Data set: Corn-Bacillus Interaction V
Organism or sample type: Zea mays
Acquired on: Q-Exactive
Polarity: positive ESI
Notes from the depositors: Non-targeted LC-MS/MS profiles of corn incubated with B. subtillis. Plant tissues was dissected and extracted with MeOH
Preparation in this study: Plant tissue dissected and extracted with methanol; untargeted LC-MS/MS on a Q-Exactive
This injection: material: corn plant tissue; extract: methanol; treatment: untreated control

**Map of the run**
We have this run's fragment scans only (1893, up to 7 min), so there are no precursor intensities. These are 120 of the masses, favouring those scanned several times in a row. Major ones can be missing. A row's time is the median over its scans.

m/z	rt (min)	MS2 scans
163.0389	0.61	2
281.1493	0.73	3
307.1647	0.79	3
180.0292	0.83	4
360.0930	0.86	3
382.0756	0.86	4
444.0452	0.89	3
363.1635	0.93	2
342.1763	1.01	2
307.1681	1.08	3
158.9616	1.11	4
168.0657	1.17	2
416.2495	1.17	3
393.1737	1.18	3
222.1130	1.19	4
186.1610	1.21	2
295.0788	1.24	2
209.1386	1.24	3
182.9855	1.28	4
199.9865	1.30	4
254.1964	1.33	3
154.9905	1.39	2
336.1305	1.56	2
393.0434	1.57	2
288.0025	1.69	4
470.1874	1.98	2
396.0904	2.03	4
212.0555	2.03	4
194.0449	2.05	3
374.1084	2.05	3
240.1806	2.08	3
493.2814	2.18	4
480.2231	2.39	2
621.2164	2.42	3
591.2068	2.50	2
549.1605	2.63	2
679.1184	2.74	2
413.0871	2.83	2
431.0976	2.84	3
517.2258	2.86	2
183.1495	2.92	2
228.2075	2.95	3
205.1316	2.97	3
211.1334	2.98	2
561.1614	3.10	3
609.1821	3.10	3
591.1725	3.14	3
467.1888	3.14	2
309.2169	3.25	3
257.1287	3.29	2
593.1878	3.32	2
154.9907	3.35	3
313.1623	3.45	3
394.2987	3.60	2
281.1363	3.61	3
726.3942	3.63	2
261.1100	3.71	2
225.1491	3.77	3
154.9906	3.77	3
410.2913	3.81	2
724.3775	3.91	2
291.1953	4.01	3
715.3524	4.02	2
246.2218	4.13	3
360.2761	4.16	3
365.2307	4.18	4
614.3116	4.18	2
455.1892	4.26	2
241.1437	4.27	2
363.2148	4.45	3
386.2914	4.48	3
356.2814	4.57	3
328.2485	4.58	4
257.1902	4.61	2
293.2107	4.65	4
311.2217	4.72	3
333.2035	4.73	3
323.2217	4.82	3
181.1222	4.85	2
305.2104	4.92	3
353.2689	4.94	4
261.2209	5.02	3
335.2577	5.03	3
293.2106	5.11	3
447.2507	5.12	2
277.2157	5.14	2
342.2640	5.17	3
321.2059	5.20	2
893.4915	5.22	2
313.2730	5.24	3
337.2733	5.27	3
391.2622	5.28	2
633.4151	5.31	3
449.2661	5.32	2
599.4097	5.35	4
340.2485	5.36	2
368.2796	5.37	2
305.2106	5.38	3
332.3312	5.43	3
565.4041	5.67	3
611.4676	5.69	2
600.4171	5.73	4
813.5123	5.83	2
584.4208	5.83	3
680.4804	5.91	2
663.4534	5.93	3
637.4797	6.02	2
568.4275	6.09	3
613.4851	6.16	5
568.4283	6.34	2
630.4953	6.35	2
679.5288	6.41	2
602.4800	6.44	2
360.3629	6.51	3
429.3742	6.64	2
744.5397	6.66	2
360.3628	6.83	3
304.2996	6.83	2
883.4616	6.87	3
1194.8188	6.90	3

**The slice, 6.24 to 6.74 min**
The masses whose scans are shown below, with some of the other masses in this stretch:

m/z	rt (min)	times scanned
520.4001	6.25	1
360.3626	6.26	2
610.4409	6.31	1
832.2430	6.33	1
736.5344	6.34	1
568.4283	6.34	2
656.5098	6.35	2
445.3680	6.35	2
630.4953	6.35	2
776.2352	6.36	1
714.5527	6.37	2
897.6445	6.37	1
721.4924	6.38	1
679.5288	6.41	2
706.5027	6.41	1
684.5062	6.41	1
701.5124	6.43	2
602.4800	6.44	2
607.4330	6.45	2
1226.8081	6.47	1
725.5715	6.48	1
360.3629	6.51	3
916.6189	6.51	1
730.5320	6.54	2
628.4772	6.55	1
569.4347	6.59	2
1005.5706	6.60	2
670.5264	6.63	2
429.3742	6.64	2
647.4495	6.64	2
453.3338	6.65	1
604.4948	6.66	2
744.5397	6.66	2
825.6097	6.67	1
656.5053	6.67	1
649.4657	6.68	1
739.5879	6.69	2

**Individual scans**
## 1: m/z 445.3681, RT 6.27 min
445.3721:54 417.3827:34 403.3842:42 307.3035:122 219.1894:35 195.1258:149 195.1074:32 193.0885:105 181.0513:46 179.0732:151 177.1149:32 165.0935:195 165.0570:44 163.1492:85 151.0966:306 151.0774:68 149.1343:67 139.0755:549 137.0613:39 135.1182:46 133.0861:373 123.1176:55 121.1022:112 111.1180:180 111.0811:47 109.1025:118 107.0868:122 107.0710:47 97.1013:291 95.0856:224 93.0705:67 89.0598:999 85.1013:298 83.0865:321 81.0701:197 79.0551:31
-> The ion is C29H49O3+. Confidence 0.98. Likely class: Prenol lipids. This scan alone may not settle the call.
Peak formulas, by exact mass:
  m/z 81.0701 C6H9+
  m/z 83.0865 C6H11+
  m/z 85.1013 C6H13+
  m/z 93.0705 C7H9+
  m/z 95.0856 C7H11+
  m/z 97.1013 C7H13+
  m/z 107.0710 C4H11O3+
  m/z 111.0811 C7H11O+
  m/z 121.1022 C9H13+
  m/z 123.1176 C9H15+
  m/z 139.0755 C8H11O2+
  m/z 445.3721 C29H49O3+ (precursor)
Possible structures for C29H48O3 [M+H]+ (probability):
  0.08 Cc1c(C)c2c(c(C)c1O)CC(=O)C(C)(CCCC(C)CCCC(C)CCCC(C)C)O2
  0.06 Cc1c(C)c2c(c(C)c1O)CCC(C)(CCCC(C)CCCC(C)CCCC1(C)CO1)O2 (in silico)
  0.03 Cc1c(C)c2c(c(C)c1O)CCC(C)(CCCC(C)CCCC(C)CCC1OC1(C)C)O2 (in silico)
  0.83 none of these

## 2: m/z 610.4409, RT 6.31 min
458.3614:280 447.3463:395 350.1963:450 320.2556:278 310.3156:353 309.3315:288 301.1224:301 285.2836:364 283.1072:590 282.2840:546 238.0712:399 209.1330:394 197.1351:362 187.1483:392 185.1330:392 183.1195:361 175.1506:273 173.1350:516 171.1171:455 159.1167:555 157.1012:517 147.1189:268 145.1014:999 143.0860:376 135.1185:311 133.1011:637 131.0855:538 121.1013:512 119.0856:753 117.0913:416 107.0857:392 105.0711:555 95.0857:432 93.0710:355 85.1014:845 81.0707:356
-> Small ions: 171.1171 C13H15+, 159.1167 C12H15+, 157.1012 C12H13+, 145.1014 C11H13+, 143.0860 C11H11+, 133.1011 C10H13+, 131.0855 C10H11+, 121.1013 C9H13+, 119.0856 C9H11+, 117.0913 C6H13O2+, 107.0857 C8H11+, 95.0857 C7H11+, 85.1014 C6H13+, 81.0707 C6H9+. Ranked ion formulas (unconfirmed): C33H60N3O7+, score 0.11.

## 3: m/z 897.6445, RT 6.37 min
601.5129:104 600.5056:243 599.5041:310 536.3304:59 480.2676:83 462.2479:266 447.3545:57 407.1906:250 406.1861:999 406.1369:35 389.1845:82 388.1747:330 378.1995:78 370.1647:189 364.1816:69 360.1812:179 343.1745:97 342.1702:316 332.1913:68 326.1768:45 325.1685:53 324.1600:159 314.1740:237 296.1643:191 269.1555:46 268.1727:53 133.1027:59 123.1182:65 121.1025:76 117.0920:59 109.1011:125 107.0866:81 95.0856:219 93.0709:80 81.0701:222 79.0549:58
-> Small ions: 109.1011 C8H13+, 95.0856 C7H11+, 81.0701 C6H9+, 79.0549 C6H7+.

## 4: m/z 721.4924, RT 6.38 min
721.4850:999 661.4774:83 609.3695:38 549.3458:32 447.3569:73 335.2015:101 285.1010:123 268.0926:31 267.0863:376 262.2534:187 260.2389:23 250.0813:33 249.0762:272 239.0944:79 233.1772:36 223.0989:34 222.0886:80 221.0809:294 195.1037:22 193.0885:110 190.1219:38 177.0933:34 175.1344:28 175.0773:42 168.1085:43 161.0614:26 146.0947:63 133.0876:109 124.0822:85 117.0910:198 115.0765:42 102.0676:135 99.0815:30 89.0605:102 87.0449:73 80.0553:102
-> Small ions: 89.0605 C4H9O2+, 87.0449 C4H7O2+. Possible markers: 89.0605 (polyethylene glycol unit).

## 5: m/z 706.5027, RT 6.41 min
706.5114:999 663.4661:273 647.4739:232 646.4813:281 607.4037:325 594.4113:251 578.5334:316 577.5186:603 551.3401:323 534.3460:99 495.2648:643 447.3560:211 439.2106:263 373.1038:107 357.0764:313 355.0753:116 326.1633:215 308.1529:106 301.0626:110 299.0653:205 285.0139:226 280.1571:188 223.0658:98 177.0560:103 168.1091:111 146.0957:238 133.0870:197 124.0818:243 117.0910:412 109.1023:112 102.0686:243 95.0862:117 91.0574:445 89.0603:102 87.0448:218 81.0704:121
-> Mass differences fit C2H4O2 to 646.4813. Small ions: 146.0957 C10H12N+, 95.0862 C7H11+, 89.0603 C4H9O2+, 87.0448 C4H7O2+, 81.0704 C6H9+. Possible markers: 89.0603 (polyethylene glycol unit).

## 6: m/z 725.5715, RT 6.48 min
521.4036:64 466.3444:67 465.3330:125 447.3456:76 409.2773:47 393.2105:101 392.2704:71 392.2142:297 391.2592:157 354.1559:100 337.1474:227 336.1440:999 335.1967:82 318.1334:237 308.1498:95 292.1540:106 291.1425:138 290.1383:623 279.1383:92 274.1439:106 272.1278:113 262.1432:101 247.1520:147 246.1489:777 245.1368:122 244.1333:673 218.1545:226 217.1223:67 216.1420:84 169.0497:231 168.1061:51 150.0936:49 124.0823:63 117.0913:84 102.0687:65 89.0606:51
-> Small ions: 117.0913 C6H13O2+, 89.0606 C4H9O2+.

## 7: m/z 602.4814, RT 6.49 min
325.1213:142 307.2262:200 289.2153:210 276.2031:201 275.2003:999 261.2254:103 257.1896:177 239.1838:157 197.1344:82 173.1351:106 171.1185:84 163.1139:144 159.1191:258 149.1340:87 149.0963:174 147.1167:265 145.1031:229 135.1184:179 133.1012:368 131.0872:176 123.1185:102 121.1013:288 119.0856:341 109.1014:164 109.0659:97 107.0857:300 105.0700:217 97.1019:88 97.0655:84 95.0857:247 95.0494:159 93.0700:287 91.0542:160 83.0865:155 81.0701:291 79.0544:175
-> Small ions: 149.0963 C10H13O+, 147.1167 C11H15+, 133.1012 C10H13+, 121.1013 C9H13+, 119.0856 C9H11+, 109.1014 C8H13+, 107.0857 C8H11+, 105.0700 C8H9+, 97.1019 C7H13+, 97.0655 C6H9O+, 95.0857 C7H11+, 95.0494 C6H7O+, 93.0700 C7H9+, 91.0542 C7H7+, 81.0701 C6H9+, 79.0544 C6H7+. Possible markers: 91.0542 (benzyl or tropylium).

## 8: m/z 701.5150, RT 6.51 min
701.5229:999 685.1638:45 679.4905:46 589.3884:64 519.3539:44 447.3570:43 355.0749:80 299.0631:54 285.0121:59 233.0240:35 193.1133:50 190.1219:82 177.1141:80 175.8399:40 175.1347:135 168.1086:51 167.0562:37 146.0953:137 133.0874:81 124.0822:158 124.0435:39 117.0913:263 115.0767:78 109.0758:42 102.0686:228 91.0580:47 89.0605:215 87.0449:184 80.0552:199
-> Small ions: 117.0913 C6H13O2+, 109.0758 C6H9N2+, 89.0605 C4H9O2+, 87.0449 C4H7O2+. Possible markers: 89.0605 (polyethylene glycol unit).

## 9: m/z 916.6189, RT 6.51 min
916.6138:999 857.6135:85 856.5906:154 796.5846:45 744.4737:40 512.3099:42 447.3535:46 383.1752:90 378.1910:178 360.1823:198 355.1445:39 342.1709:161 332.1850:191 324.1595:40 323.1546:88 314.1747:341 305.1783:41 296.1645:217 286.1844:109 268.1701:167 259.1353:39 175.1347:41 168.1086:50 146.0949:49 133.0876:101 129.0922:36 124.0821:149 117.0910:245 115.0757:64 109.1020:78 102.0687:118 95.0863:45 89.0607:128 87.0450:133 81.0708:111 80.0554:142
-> Small ions: 115.0757 C6H11O2+, 109.1020 C8H13+, 95.0863 C7H11+, 87.0450 C4H7O2+.

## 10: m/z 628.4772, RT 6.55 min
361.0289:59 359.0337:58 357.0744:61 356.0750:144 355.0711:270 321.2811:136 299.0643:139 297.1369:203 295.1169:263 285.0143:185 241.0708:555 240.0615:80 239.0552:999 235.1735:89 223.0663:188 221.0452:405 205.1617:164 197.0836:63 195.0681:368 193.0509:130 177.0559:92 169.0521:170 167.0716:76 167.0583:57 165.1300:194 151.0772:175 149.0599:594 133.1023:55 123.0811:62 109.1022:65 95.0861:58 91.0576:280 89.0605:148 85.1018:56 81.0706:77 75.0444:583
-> Tentative composition C35H66NO8+. This scan alone may not settle the call. Confidence 0.66.
Peak formulas, by exact mass:
  m/z 75.0444 C3H7O2+
  m/z 81.0706 C6H9+
  m/z 85.1018 C6H13+
  m/z 95.0861 C7H11+
  m/z 109.1022 C8H13+
  m/z 123.0811 C8H11O+
  m/z 149.0599 C9H9O2+
  m/z 169.0521 C11H7NO+•
  m/z 195.0681 C13H9NO+•
  m/z 221.0452 C11H9O5+
  m/z 239.0552 C11H11O6+
  m/z 241.0708 C11H13O6+
  m/z 295.1169 C15H19O6+

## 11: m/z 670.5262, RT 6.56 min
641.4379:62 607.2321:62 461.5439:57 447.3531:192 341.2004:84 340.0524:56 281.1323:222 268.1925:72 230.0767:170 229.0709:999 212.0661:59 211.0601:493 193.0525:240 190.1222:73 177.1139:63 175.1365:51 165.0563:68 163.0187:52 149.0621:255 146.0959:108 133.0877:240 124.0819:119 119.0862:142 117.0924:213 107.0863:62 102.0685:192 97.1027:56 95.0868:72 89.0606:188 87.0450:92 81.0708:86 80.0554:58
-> Small ions: 146.0959 C10H12N+, 119.0862 C9H11+, 107.0863 C8H11+, 89.0606 C4H9O2+, 87.0450 C4H7O2+. Possible markers: 89.0606 (polyethylene glycol unit).

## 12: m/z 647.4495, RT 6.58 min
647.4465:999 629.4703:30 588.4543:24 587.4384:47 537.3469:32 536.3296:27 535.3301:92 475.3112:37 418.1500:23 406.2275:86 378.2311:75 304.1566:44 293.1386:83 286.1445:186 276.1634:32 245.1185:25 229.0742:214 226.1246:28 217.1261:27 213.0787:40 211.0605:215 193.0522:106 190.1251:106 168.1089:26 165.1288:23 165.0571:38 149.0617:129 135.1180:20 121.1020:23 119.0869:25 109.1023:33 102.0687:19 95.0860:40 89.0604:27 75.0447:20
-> The ion is C36H64NaO8+. This scan alone may not settle the call.

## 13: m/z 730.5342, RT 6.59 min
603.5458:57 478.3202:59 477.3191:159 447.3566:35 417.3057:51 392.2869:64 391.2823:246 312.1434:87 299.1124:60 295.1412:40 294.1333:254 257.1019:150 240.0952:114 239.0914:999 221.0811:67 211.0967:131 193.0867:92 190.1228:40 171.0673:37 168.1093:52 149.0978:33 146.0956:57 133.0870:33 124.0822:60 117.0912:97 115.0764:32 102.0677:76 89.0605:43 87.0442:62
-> Tentative composition C40H77NO8P+. This scan alone may not settle the call. Confidence 0.70.
Peak formulas, by exact mass:
  m/z 87.0442 C4H7O2+
  m/z 117.0912 C6H13O2+
  m/z 146.0956 C10H12N+
  m/z 190.1228 C12H16NO+
  m/z 193.0867 C11H13O3+
  m/z 211.0967 C11H15O4+
  m/z 221.0811 C12H13O4+
  m/z 239.0914 C12H15O5+
  m/z 294.1333 C15H20NO5+

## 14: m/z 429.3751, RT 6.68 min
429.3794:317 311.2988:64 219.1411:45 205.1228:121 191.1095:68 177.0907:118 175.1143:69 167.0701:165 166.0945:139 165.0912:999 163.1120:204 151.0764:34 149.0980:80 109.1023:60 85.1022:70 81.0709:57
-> The ion is C29H49O2+. Confidence 0.92. Likely class: Prenol lipids. This scan alone may not settle the call.
Peak formulas, by exact mass:
  m/z 85.1022 C6H13+
  m/z 163.1120 C11H15O+
  m/z 165.0912 C10H13O2+
  m/z 177.0907 C11H13O2+
  m/z 205.1228 C13H17O2+

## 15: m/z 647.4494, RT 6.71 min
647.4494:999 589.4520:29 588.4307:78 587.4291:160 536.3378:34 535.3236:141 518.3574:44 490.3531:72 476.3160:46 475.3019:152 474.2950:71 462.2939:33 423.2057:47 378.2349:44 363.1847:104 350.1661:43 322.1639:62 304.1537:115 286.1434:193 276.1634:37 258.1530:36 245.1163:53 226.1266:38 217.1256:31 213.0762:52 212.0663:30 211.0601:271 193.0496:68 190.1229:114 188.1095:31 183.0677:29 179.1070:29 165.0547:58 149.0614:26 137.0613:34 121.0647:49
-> Ion C36H64NaO8+, likely [M+Na]+ of C36H64O8; structure open. This scan alone may not settle the call. Confidence 0.80.
Peak formulas, by exact mass:
  m/z 121.0647 C8H9O+
  m/z 165.0547 C9H9O3+
  m/z 179.1070 C11H15O2+
  m/z 193.0496 C10H9O4+
  m/z 211.0601 C10H11O5+
  m/z 213.0762 C10H13O5+
  m/z 462.2939 C25H43NaO6+•
  m/z 474.2950 C26H43NaO6+•
  m/z 475.3019 C26H44NaO6+
  m/z 518.3574 C29H51NaO6+•
  m/z 535.3236 C28H48NaO8+
  m/z 587.4291 C34H60NaO6+ (loss of C2H4O2)
  m/z 647.4494 C36H64NaO8+ (precursor)

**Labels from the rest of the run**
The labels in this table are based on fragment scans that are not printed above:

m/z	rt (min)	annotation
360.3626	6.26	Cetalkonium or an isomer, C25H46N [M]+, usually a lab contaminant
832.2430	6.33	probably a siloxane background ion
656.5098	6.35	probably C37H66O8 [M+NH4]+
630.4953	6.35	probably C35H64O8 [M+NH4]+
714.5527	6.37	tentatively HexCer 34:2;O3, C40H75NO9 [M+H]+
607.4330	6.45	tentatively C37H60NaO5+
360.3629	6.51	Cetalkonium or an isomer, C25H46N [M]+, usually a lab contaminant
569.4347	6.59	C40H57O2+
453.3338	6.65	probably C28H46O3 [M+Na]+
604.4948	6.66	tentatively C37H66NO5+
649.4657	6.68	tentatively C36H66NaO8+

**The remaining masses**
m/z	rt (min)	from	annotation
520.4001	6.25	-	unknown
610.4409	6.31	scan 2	unknown
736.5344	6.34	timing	probably [M+Na]+ of the molecule that gives 714.5527 (tentatively HexCer 34:2;O3)
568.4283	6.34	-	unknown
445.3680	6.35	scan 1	probably C29H49O3+
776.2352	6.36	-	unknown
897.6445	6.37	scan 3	unknown
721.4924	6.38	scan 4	unknown
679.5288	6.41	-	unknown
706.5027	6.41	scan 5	unknown
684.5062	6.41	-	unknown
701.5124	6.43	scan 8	unknown
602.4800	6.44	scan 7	unknown
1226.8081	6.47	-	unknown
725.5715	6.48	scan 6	unknown
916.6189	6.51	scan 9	unknown
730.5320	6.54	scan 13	tentatively C40H77NO8P+
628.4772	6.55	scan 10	tentatively C35H66NO8+
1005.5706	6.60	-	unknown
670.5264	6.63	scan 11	unknown
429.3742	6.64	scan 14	probably C29H49O2+
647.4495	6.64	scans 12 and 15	probably C36H64O8 [M+Na]+
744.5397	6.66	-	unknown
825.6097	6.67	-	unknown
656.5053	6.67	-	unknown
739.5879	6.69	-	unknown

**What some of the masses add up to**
- At 6.37 min, 2 masses probably come from one molecule, tentatively HexCer 34:2;O3 (C40H75NO9): 714.5527 [M+H]+ and 736.5344 [M+Na]+.